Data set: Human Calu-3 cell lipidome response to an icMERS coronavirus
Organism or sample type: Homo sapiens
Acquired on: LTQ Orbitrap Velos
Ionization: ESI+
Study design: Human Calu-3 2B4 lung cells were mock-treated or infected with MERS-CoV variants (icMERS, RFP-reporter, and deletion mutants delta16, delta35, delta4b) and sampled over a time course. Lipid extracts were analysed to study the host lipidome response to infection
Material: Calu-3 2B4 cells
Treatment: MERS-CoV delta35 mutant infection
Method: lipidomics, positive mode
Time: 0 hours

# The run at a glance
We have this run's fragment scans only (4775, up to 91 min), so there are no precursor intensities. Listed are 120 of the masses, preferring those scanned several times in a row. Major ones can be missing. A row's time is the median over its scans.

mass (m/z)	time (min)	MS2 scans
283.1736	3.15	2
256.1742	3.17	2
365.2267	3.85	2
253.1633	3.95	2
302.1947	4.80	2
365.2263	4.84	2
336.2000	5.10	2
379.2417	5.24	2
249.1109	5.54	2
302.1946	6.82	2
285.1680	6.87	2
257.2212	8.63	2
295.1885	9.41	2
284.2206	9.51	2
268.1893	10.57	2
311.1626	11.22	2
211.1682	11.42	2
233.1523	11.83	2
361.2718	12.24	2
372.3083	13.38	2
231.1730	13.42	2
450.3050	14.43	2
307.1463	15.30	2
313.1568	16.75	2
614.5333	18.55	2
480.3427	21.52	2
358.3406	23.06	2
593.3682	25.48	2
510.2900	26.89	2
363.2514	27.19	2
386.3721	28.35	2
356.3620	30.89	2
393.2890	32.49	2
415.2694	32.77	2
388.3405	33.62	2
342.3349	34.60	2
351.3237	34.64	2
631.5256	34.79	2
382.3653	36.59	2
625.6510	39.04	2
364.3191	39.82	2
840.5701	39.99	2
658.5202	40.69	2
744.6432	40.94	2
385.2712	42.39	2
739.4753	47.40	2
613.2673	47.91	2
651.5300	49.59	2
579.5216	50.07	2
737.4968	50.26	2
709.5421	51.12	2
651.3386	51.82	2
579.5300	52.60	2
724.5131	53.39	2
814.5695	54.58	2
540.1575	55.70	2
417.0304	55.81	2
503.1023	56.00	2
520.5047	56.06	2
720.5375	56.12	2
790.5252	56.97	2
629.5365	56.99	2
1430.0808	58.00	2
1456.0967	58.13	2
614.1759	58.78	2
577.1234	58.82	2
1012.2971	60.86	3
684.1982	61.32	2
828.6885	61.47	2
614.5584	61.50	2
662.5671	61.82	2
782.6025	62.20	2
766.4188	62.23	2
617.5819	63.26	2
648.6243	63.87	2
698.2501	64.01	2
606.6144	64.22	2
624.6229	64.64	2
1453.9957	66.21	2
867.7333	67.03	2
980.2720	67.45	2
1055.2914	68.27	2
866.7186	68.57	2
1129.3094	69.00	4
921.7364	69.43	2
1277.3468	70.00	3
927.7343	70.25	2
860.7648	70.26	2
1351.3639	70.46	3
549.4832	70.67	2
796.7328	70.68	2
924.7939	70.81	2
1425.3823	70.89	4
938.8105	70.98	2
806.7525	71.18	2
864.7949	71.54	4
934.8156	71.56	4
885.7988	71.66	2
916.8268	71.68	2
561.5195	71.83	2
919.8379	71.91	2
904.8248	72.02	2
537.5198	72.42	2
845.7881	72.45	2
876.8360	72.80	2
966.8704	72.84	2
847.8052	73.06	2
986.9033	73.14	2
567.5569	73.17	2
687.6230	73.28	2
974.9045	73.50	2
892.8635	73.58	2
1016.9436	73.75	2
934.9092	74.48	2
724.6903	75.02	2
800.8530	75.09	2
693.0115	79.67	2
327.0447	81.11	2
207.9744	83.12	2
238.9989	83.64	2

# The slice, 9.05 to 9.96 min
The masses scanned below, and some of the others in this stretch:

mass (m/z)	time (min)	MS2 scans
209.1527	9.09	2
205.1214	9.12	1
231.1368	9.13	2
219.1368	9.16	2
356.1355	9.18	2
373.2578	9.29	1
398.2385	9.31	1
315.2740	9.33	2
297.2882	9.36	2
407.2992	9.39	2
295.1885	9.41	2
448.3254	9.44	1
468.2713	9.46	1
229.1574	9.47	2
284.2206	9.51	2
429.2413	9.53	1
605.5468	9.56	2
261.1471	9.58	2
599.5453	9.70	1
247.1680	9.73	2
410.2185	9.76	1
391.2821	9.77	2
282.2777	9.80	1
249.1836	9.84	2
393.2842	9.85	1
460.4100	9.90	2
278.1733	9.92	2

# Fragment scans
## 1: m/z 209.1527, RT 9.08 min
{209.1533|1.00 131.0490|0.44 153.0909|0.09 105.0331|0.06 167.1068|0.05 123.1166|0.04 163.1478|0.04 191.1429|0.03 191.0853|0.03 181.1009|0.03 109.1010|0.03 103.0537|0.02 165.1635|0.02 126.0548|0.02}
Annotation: Ion C13H21O2+, likely [M+H]+ of C13H20O2; structure open.

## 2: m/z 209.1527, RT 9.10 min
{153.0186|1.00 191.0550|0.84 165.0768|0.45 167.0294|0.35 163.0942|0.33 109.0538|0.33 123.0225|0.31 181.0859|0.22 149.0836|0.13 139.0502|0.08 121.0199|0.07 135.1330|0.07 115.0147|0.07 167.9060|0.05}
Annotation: Ion formula C13H21O2+; adduct and structure open. This scan alone may not settle the call. Much of the strong signal is not assigned to this ion.

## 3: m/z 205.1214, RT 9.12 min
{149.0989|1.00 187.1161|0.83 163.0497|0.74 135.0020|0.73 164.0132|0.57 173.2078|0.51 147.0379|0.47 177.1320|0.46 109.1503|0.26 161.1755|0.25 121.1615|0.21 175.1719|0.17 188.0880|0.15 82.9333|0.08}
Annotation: Ion formula C13H17O2+; adduct and structure open. This scan alone may not settle the call. Much of the strong signal is not assigned to this ion.

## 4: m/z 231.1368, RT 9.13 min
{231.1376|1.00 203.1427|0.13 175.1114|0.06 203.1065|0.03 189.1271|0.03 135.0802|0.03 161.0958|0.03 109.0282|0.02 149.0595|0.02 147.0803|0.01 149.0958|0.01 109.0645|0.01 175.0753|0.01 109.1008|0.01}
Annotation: Ion formula C15H19O2+; adduct and structure open.
Assigned peaks: m/z 109.0282 C6H5O2+; m/z 109.0645 C7H9O+; m/z 109.1008 C8H13+; m/z 135.0802 C9H11O+ (loss of C6H8O); m/z 147.0803 C10H11O+ (loss of C5H8O); m/z 149.0595 C9H9O2+ (loss of C6H10); m/z 149.0958 C10H13O+ (loss of C5H6O); m/z 161.0958 C11H13O+ (loss of C4H6O); m/z 175.0753 C11H11O2+ (loss of C4H8); m/z 175.1114 C12H15O+ (loss of C3H4O); m/z 189.1271 C13H17O+ (loss of C2H2O); m/z 203.1065 C13H15O2+ (loss of C2H4); m/z 203.1427 C14H19O+ (loss of CO); m/z 231.1376 C15H19O2+ (precursor)

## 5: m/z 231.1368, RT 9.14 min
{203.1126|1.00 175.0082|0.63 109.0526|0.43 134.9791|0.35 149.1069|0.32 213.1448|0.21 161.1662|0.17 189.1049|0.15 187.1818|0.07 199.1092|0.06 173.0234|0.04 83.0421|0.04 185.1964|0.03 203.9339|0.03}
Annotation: Ion formula C15H19O2+; adduct and structure open. This scan alone may not settle the call. Much of the strong signal is not assigned to this ion.

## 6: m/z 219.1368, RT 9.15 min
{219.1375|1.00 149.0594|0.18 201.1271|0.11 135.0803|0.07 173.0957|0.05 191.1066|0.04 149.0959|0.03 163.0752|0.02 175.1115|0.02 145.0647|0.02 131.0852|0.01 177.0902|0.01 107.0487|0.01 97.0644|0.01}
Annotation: Ion formula C14H19O2+; adduct and structure open.
Assigned peaks: m/z 97.0644 C6H9O+; m/z 107.0487 C7H7O+; m/z 131.0852 C10H11+ (loss of C4H8O2); m/z 135.0803 C9H11O+ (loss of C5H8O); m/z 145.0647 C10H9O+ (loss of C4H10O); m/z 149.0594 C9H9O2+ (loss of C5H10); m/z 149.0959 C10H13O+ (loss of C4H6O); m/z 163.0752 C10H11O2+ (loss of C4H8); m/z 173.0957 C12H13O+ (loss of C2H6O); m/z 175.1115 C12H15O+ (loss of C2H4O); m/z 177.0902 C11H13O2+ (loss of C3H6); m/z 191.1066 C12H15O2+ (loss of C2H4); m/z 201.1271 C14H17O+ (loss of H2O); m/z 219.1375 C14H19O2+ (precursor)

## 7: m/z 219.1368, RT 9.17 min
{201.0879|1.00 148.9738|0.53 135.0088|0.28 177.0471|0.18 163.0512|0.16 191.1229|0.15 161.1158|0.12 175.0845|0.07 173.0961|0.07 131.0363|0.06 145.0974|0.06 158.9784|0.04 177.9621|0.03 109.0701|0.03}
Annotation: Ion formula C14H19O2+; adduct and structure open. This scan alone may not settle the call. Much of the strong signal is not assigned to this ion.

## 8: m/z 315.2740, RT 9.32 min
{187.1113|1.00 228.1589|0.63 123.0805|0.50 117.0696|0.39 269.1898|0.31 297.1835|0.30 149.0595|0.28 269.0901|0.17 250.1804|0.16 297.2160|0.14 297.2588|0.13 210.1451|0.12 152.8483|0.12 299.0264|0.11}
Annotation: No confident match or formula.

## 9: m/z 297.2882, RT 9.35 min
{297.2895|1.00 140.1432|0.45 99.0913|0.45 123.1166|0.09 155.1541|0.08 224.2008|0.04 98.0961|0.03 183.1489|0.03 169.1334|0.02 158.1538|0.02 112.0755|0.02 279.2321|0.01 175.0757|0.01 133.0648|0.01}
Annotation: Ion C18H37N2O+, likely [M+H]+ of C18H36N2O; structure open.
Assigned peaks: m/z 98.0961 C6H12N+; m/z 99.0913 C5H11N2+; m/z 112.0755 C6H10NO+; m/z 123.1166 C9H15+; m/z 140.1432 C9H18N+; m/z 155.1541 C9H19N2+; m/z 158.1538 C9H20NO+; m/z 169.1334 C9H17N2O+; m/z 183.1489 C10H19N2O+; m/z 224.2008 C14H26NO+ (loss of C4H11N); m/z 297.2895 C18H37N2O+ (precursor)
Structure candidates for C18H36N2O [M+H]+, most likely first: N-(2,2,6,6-tetramethylpiperidin-4-yl)nonanamide, CCCCCCCCC(=O)NC1CC(C)(C)NC(C)(C)C1: 0.16; CC1(C)CC(OC2CC(C)(C)NC(C)(C)C2)CC(C)(C)N1: 0.14; CC1(C)CCCC(C)(C)N1N1C(C)(C)CC(O)CC1(C)C: 0.10; other: 0.60

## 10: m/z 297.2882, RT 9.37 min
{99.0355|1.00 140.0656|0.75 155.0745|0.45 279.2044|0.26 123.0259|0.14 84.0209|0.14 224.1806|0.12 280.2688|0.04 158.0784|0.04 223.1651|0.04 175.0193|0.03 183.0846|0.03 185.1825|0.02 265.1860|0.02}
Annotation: Ion formula C18H37N2O+; adduct and structure open. This scan alone may not settle the call. Much of the strong signal is not assigned to this ion.

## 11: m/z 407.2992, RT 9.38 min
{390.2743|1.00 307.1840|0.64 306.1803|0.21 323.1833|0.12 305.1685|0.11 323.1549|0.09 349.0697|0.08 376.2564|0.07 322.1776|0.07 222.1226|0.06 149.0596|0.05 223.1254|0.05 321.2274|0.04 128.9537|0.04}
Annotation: Best ion formula, uncertain: C22H39N4O3+.
Assigned peaks: m/z 149.0596 C9H9O2+; m/z 222.1226 C11H16N3O2+; m/z 306.1803 C16H24N3O3+; m/z 321.2274 C17H29N4O2+ (loss of C5H10O); m/z 390.2743 C22H36N3O3+ (loss of NH3)

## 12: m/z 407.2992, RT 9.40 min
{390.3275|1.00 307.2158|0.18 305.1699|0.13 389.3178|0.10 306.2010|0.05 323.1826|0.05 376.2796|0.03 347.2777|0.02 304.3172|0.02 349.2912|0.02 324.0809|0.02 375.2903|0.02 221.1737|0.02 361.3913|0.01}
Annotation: Best ion formula, uncertain: C22H39N4O3+. This scan alone may not settle the call. Much of the strong signal is not assigned to this ion.

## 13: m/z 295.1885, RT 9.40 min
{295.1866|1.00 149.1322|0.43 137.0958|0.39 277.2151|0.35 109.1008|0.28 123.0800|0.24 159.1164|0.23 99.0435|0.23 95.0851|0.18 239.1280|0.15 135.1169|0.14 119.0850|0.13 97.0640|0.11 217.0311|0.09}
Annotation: Precursor loses C4H8 to 239.1280, C6H10O4 to 149.1322. Small ions: 159.1164 C12H15+, 149.1322 C11H17+, 137.0958 C9H13O+, 135.1169 C10H15+, 119.0850 C9H11+, 109.1008 C8H13+, 95.0851 C7H11+.

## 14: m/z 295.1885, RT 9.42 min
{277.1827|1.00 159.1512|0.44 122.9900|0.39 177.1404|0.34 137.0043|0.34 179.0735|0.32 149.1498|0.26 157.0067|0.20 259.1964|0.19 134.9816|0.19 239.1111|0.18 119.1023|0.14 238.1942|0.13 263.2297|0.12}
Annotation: Best ion formula, uncertain: C17H27O4+. Much of the strong signal is not assigned to this ion.

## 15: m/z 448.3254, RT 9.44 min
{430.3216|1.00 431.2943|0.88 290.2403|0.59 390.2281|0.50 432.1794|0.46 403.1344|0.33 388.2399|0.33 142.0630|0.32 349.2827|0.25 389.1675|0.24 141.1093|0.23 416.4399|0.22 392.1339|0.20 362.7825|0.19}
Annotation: Best ion formula, uncertain: C24H42N5O3+. This ion alone may not settle the call.

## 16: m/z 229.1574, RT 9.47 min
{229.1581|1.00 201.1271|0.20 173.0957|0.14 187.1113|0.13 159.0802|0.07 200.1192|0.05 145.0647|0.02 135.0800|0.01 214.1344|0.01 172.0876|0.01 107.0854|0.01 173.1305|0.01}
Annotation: Ion formula C16H21O+; adduct and structure open.
Assigned peaks: m/z 135.0800 C9H11O+ (loss of C7H10); m/z 145.0647 C10H9O+ (loss of C6H12); m/z 159.0802 C11H11O+ (loss of C5H10); m/z 173.0957 C12H13O+ (loss of C4H8); m/z 187.1113 C13H15O+ (loss of C3H6); m/z 200.1192 C14H16O+•; m/z 201.1271 C14H17O+ (loss of C2H4); m/z 229.1581 C16H21O+ (precursor)

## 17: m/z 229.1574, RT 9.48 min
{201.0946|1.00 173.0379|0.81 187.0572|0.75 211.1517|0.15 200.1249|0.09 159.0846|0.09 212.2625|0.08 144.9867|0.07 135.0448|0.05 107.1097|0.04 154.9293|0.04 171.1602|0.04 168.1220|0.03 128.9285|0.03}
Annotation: Ion formula C16H21O+; adduct and structure open. This scan alone may not settle the call. Much of the strong signal is not assigned to this ion.

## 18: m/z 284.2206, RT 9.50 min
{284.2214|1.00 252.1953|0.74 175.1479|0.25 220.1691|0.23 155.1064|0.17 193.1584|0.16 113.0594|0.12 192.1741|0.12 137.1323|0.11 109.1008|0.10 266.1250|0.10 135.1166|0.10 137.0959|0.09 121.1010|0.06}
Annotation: Ion formula C16H30NO3+; adduct and structure open.
Assigned peaks: m/z 109.1008 C8H13+; m/z 113.0594 C6H9O2+; m/z 121.1010 C9H13+; m/z 135.1166 C10H15+; m/z 137.0959 C9H13O+; m/z 137.1323 C10H17+; m/z 155.1064 C9H15O2+; m/z 175.1479 C13H19+; m/z 192.1741 C13H22N+ (loss of C3H8O3); m/z 193.1584 C13H21O+ (loss of C3H9NO2); m/z 220.1691 C14H22NO+; m/z 252.1953 C15H26NO2+ (loss of CH4O); m/z 284.2214 C16H30NO3+ (precursor)

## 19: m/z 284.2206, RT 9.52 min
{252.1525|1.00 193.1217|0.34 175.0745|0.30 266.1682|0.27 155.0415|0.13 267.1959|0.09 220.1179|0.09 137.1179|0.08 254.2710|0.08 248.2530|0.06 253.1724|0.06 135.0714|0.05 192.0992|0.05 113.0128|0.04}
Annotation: Ion formula C16H30NO3+; adduct and structure open. This scan alone may not settle the call. Much of the strong signal is not assigned to this ion.

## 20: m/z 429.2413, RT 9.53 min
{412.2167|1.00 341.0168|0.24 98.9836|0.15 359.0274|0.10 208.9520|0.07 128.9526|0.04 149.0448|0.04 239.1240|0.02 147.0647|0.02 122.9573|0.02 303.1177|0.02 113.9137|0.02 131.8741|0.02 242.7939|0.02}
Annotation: Precursor loses NH3 to 412.2167. Formula candidates: C17H37N2O10+, score 0.58. The first would be C17H33NO10 as [M+NH4]+.

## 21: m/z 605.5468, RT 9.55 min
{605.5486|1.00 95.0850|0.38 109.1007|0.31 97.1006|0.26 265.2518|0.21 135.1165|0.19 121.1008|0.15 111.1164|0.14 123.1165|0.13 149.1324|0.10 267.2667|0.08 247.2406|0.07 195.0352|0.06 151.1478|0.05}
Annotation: Ion C39H73O4+, likely [M+H-H2O]+ of C39H74O5; structure open. Class: Glycerolipids.
Assigned peaks: m/z 95.0850 C7H11+; m/z 97.1006 C7H13+; m/z 109.1007 C8H13+; m/z 111.1164 C8H15+; m/z 121.1008 C9H13+; m/z 123.1165 C9H15+; m/z 135.1165 C10H15+; m/z 149.1324 C11H17+; m/z 151.1478 C11H19+; m/z 247.2406 C18H31+; m/z 265.2518 C18H33O+; m/z 267.2667 C18H35O+; m/z 605.5486 C39H73O4+ (precursor)

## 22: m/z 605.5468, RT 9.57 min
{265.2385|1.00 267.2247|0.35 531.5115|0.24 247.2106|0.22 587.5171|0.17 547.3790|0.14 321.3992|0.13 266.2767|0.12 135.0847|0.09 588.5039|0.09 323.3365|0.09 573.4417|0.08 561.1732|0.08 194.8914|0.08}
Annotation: Ion formula C39H73O4+; adduct and structure open. This scan alone may not settle the call.

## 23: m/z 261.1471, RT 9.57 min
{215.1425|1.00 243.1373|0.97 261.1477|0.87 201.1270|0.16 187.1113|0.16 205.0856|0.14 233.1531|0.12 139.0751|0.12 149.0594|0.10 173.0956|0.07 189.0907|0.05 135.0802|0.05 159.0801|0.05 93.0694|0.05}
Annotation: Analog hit: parthenolide | C=C1C(=O)OC2C1CCC(C)=CCCC1(C)OC21 | [M+H-H2O]+ | delta +30.0106 | +CH2O. That gives C16H21O3+. The link is tentative.
Assigned peaks: m/z 93.0694 C7H9+; m/z 135.0802 C9H11O+; m/z 149.0594 C9H9O2+; m/z 159.0801 C11H11O+; m/z 173.0956 C12H13O+ (loss of C4H8O2); m/z 187.1113 C13H15O+ (loss of C3H6O2); m/z 189.0907 C12H13O2+ (loss of C4H8O); m/z 201.1270 C14H17O+ (loss of C2H4O2); m/z 205.0856 C12H13O3+ (loss of C4H8); m/z 215.1425 C15H19O+ (loss of CH2O2); m/z 233.1531 C15H21O2+ (loss of CO); m/z 243.1373 C16H19O2+ (loss of H2O); m/z 261.1477 C16H21O3+ (precursor)

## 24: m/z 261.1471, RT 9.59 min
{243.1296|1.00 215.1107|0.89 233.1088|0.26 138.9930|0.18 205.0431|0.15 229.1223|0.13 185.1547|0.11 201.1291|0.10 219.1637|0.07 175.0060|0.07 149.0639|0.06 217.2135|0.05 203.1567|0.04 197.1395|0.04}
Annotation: Ion formula C16H21O3+; adduct and structure open. This scan alone may not settle the call. Much of the strong signal is not assigned to this ion.

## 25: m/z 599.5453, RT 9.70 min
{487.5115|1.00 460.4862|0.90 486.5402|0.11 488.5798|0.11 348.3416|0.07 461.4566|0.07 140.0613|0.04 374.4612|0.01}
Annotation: Reads as inorganic or metal-containing ion. This scan alone may not settle the call.

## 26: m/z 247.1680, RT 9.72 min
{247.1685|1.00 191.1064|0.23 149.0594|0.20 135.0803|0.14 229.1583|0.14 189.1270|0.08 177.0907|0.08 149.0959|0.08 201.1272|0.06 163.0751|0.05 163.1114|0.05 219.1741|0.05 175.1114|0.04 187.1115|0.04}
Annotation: Ion formula C16H23O2+; adduct and structure open.
Assigned peaks: m/z 135.0803 C9H11O+; m/z 149.0594 C9H9O2+ (loss of C7H14); m/z 149.0959 C10H13O+ (loss of C6H10O); m/z 163.0751 C10H11O2+ (loss of C6H12); m/z 163.1114 C11H15O+ (loss of C5H8O); m/z 175.1114 C12H15O+ (loss of C4H8O); m/z 177.0907 C11H13O2+ (loss of C5H10); m/z 187.1115 C13H15O+ (loss of C3H8O); m/z 189.1270 C13H17O+ (loss of C3H6O); m/z 191.1064 C12H15O2+ (loss of C4H8); m/z 201.1272 C14H17O+ (loss of C2H6O); m/z 219.1741 C15H23O+ (loss of CO); m/z 229.1583 C16H21O+ (loss of H2O); m/z 247.1685 C16H23O2+ (precursor)

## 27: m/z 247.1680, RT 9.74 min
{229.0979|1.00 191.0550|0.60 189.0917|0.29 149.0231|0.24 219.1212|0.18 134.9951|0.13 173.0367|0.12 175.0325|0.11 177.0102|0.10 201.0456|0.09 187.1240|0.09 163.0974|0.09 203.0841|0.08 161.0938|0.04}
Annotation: Ion formula C16H23O2+; adduct and structure open. This scan alone may not settle the call. Much of the strong signal is not assigned to this ion.

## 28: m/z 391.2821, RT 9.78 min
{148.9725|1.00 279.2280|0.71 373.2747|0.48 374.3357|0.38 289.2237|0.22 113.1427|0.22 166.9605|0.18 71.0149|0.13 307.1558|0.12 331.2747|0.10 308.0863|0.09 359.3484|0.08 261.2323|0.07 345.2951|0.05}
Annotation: Best ion formula, uncertain: C24H39O4+. Much of the strong signal is not assigned to this ion.

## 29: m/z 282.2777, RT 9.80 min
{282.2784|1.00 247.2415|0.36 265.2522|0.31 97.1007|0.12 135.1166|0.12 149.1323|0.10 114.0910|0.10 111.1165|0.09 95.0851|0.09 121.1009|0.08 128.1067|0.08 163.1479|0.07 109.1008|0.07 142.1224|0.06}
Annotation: Tentatively the lipid FA 18:1 amide (C18H35NO, [M+H]+).
Assigned peaks: m/z 95.0851 C7H11+; m/z 97.1007 C7H13+; m/z 109.1008 C8H13+; m/z 111.1165 C8H15+; m/z 114.0910 C6H12NO+; m/z 121.1009 C9H13+; m/z 128.1067 C7H14NO+; m/z 135.1166 C10H15+; m/z 142.1224 C8H16NO+; m/z 149.1323 C11H17+; m/z 247.2415 C18H31+ (loss of H2O + NH3); m/z 265.2522 C18H33O+ (loss of NH3); m/z 282.2784 C18H36NO+ (precursor)

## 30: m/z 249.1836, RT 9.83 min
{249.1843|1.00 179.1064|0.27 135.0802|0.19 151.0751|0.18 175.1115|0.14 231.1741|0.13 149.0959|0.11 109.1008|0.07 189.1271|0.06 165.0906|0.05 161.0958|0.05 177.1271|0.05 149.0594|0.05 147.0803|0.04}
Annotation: Ion C16H25O2+, likely [M+H]+ of C16H24O2; structure open.
Assigned peaks: m/z 109.1008 C8H13+; m/z 135.0802 C9H11O+; m/z 147.0803 C10H11O+; m/z 149.0594 C9H9O2+; m/z 149.0959 C10H13O+; m/z 151.0751 C9H11O2+ (loss of C7H14); m/z 161.0958 C11H13O+ (loss of C5H12O); m/z 165.0906 C10H13O2+ (loss of C6H12); m/z 175.1115 C12H15O+ (loss of C4H10O); m/z 177.1271 C12H17O+ (loss of C4H8O); m/z 179.1064 C11H15O2+ (loss of C5H10); m/z 189.1271 C13H17O+ (loss of C3H8O); m/z 231.1741 C16H23O+ (loss of H2O); m/z 249.1843 C16H25O2+ (precursor)

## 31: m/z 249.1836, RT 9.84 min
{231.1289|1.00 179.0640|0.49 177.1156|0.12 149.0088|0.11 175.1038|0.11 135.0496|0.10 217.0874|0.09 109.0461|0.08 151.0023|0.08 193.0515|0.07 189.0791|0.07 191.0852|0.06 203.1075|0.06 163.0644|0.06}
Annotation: Ion formula C16H25O2+; adduct and structure open. This scan alone may not settle the call. Much of the strong signal is not assigned to this ion.

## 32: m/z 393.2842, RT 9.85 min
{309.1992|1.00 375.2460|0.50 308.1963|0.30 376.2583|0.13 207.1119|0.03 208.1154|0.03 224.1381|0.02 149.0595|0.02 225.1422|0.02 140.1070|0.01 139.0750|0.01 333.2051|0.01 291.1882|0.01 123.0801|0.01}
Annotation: Best ion formula, uncertain: C21H37N4O3+. This scan alone may not settle the call. Much of the strong signal is not assigned to this ion.

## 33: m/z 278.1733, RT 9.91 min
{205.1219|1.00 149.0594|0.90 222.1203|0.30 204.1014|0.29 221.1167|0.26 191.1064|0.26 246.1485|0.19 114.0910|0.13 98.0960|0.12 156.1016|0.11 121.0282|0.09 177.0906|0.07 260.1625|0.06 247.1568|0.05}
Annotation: Ion C16H24NO3+, likely [M+H]+ of C16H23NO3; structure open.
Assigned peaks: m/z 98.0960 C6H12N+; m/z 114.0910 C6H12NO+; m/z 121.0282 C7H5O2+; m/z 149.0594 C9H9O2+; m/z 156.1016 C8H14NO2+; m/z 177.0906 C11H13O2+; m/z 191.1064 C12H15O2+ (loss of C4H9NO); m/z 204.1014 C12H14NO2+ (loss of C4H10O); m/z 205.1219 C13H17O2+ (loss of C3H7NO); m/z 221.1167 C13H17O3+ (loss of C3H7N); m/z 246.1485 C15H20NO2+ (loss of CH4O); m/z 260.1625 C16H22NO2+ (loss of H2O)

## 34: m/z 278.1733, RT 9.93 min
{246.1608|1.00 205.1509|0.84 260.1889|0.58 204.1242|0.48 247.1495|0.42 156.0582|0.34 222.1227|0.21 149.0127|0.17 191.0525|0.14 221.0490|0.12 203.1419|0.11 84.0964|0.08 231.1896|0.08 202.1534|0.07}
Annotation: Best ion formula, uncertain: C16H24NO3+. Much of the strong signal is not assigned to this ion.

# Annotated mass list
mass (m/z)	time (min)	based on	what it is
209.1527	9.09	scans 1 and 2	probably C13H20O2 [M+H]+
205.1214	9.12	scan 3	probably C13H17O2+ (the spectrum may be mixed)
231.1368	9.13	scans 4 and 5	C15H19O2+
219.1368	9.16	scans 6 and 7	C14H19O2+
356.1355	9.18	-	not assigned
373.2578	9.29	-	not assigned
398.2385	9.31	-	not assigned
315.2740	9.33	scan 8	not assigned
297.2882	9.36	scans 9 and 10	probably C18H36N2O [M+H]+
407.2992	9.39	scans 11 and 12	tentatively C22H39N4O3+
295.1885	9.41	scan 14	tentatively C17H27O4+ (the spectrum may be mixed)
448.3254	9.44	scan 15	tentatively C24H42N5O3+
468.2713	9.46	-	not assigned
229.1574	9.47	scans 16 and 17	C16H21O+
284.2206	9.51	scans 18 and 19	C16H30NO3+
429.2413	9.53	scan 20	not assigned
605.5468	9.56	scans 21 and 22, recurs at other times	probably C39H74O5 [M+H-H2O]+ (perhaps background, or a peak's tail)
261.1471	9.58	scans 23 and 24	C16H21O3+
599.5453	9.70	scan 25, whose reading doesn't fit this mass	not assigned
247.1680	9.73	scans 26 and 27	C16H23O2+
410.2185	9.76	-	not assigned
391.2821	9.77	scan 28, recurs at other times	tentatively C24H39O4+ (the spectrum may be mixed) (perhaps background, or a peak's tail)
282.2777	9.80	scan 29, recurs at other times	tentatively FA 18:1 amide, C18H35NO [M+H]+, usually a lab contaminant (perhaps background, or a peak's tail)
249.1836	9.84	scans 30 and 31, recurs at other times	probably C16H24O2 [M+H]+ (perhaps background, or a peak's tail)
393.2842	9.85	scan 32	tentatively C21H37N4O3+ (the spectrum may be mixed)
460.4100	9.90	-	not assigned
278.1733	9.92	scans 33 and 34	probably C16H23NO3 [M+H]+